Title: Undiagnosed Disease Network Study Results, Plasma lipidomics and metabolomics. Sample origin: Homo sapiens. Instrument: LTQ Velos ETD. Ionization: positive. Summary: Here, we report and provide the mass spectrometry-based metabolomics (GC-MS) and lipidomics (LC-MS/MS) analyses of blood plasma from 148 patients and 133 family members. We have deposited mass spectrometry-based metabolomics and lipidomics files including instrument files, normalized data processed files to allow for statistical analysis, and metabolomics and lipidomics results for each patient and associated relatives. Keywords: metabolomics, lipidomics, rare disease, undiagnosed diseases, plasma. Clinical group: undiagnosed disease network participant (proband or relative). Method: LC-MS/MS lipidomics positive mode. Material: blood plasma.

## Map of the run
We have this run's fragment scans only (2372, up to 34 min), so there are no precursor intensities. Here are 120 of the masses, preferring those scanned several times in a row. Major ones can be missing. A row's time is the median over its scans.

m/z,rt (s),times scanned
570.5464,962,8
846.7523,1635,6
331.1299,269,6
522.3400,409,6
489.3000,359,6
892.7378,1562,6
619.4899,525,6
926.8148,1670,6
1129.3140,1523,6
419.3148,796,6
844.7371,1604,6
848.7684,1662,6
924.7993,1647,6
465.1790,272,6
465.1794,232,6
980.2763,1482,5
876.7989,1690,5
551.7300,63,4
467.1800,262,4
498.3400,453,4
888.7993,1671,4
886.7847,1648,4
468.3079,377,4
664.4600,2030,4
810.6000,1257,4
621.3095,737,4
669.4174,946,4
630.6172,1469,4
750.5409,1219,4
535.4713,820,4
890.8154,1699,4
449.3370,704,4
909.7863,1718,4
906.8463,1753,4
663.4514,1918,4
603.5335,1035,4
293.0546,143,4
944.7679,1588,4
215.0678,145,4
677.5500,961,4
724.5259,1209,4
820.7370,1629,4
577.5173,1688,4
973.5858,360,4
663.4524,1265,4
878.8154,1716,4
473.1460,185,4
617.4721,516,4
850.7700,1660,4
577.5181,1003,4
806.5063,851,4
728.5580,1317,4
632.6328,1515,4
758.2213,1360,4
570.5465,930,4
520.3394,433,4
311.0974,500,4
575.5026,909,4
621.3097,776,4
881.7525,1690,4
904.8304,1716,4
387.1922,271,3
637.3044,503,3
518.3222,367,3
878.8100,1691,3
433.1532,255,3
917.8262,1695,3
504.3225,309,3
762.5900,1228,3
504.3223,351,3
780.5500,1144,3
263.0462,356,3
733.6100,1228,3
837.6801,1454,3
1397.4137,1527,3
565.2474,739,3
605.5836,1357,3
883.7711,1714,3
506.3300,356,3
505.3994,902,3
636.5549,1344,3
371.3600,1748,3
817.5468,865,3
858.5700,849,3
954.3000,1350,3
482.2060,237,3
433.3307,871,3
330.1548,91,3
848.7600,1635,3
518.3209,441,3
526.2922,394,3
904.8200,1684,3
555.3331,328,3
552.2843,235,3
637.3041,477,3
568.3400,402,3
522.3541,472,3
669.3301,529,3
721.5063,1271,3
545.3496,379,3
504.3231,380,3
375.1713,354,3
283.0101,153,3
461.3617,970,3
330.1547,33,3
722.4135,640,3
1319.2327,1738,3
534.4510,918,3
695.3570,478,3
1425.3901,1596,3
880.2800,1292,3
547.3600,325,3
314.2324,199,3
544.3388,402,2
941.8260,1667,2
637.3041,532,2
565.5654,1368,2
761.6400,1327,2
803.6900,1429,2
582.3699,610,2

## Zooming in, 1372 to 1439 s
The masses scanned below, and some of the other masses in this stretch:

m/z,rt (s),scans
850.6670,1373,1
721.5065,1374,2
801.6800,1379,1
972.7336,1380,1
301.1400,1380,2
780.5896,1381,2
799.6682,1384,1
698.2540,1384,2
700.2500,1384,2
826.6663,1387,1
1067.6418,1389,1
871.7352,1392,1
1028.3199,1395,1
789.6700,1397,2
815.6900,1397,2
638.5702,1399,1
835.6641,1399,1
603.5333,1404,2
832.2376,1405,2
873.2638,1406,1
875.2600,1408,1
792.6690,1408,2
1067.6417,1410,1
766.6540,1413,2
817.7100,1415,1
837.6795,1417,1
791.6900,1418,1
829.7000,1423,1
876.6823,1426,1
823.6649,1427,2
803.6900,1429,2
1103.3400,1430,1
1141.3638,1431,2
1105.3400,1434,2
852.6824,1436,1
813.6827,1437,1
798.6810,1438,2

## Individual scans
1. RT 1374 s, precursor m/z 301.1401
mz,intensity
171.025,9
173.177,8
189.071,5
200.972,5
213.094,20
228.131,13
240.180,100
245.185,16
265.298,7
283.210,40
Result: Best ion formula, uncertain: C16H22NaO4+. This scan alone may not settle the call.

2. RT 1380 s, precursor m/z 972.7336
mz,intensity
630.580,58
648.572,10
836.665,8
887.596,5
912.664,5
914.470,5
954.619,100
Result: Best ion formula, uncertain: C54H102NO13+. This scan alone may not settle the call. Much of the strong signal is not assigned to this ion.

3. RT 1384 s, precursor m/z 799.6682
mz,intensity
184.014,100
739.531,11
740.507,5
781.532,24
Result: Probably SM 41:2;O2, C46H91N2O6P, as [M+H]+. This scan alone may not settle the call.

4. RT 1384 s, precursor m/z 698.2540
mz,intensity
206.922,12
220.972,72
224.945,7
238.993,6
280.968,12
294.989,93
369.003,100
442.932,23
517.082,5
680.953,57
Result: Likely siloxane background ion. This scan alone may not settle the call.

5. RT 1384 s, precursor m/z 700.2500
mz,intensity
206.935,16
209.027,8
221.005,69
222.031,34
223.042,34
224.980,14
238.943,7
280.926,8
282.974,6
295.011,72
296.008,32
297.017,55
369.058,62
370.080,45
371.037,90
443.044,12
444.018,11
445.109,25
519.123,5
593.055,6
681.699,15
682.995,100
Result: Likely siloxane background ion. This scan alone may not settle the call.

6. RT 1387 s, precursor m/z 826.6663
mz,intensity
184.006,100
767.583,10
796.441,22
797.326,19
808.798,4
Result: Best ion formula, uncertain: C48H93NO7P+. This scan alone may not settle the call.

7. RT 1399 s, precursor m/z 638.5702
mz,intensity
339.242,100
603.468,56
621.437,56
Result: Best ion formula, uncertain: C39H76NO5+. Much of the strong signal is not assigned to this ion.

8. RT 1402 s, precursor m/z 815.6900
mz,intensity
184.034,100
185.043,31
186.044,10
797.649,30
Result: Best ion formula, uncertain: C47H94N2O6P+. The selected precursor is its M+2 isotope peak.

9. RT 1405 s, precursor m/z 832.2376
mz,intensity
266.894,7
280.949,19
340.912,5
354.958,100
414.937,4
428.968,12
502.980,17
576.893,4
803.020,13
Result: Likely siloxane background ion. This scan alone may not settle the call.

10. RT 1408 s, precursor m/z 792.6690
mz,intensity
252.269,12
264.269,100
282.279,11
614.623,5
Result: Probably HexCer 42:2;O2, C48H91NO8, as [M+H-H2O]+.
Fragment ions:
252.269 C17H34N+
264.269 C18H34N+
282.279 C18H36NO+
614.623 C42H80NO+

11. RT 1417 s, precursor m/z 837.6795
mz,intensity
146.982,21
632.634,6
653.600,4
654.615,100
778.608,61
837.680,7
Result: Probably SM 42:1;O2, C47H95N2O6P, as [M+Na]+.
Fragment ions:
146.982 C2H5NaO4P+
632.634 C42H82NO2+
654.615 C42H81NNaO2+
778.608 C44H86NNaO6P+
837.680 precursor

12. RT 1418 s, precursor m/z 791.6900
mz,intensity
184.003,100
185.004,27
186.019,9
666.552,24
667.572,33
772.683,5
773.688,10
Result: Best ion formula, uncertain: C45H94N2O6P+. The selected precursor is its M+2 isotope peak.

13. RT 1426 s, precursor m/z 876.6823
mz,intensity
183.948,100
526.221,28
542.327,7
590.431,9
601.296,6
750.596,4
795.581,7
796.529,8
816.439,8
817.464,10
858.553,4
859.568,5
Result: Best ion formula, uncertain: C52H95NO7P+. This scan alone may not settle the call. Much of the strong signal is not assigned to this ion.

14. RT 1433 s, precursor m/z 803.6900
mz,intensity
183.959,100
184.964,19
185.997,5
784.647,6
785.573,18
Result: Best ion formula, uncertain: C46H94N2O6P+. The selected precursor is its M+2 isotope peak.

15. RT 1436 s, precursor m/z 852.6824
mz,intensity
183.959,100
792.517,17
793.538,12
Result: Best ion formula, uncertain: C50H95NO7P+. This scan alone may not settle the call. Much of the strong signal is not assigned to this ion.

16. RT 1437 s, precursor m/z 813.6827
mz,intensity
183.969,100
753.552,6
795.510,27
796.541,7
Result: Best ion formula, uncertain: C47H94N2O6P+. This scan alone may not settle the call. Much of the strong signal is not assigned to this ion.

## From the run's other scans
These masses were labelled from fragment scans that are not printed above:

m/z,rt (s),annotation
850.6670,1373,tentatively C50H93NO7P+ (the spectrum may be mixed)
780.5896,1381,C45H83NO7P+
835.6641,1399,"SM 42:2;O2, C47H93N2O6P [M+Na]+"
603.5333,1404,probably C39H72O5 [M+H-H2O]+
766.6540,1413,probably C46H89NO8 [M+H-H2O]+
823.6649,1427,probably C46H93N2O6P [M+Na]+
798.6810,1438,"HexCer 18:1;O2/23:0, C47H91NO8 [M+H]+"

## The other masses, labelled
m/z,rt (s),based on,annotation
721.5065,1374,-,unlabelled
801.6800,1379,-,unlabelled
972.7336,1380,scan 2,tentatively C54H102NO13+ (the spectrum may be mixed)
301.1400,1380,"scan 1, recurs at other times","tentatively C16H22NaO4+ (perhaps background, or a peak's tail)"
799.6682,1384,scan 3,"likely SM 41:2;O2, C46H91N2O6P [M+H]+"
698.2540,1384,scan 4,probably a siloxane background ion
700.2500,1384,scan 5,probably a siloxane background ion
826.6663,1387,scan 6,tentatively C48H93NO7P+
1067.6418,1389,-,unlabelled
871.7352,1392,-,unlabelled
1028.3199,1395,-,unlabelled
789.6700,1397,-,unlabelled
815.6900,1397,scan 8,perhaps an isotope peak of C47H94N2O6P+
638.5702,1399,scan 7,tentatively C39H76NO5+ (the spectrum may be mixed)
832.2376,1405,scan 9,probably a siloxane background ion
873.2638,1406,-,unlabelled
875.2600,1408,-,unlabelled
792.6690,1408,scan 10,"likely HexCer 42:2;O2, C48H91NO8 [M+H-H2O]+"
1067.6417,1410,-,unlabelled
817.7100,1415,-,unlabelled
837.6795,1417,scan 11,"likely SM 42:1;O2, C47H95N2O6P [M+Na]+"
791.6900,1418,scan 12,perhaps an isotope peak of C45H94N2O6P+
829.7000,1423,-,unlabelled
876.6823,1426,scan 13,tentatively C52H95NO7P+ (the spectrum may be mixed)
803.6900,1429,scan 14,perhaps an isotope peak of C46H94N2O6P+
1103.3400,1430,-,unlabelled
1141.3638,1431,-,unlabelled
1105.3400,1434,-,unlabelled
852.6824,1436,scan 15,tentatively C50H95NO7P+ (the spectrum may be mixed)
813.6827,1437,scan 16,tentatively C47H94N2O6P+ (the spectrum may be mixed)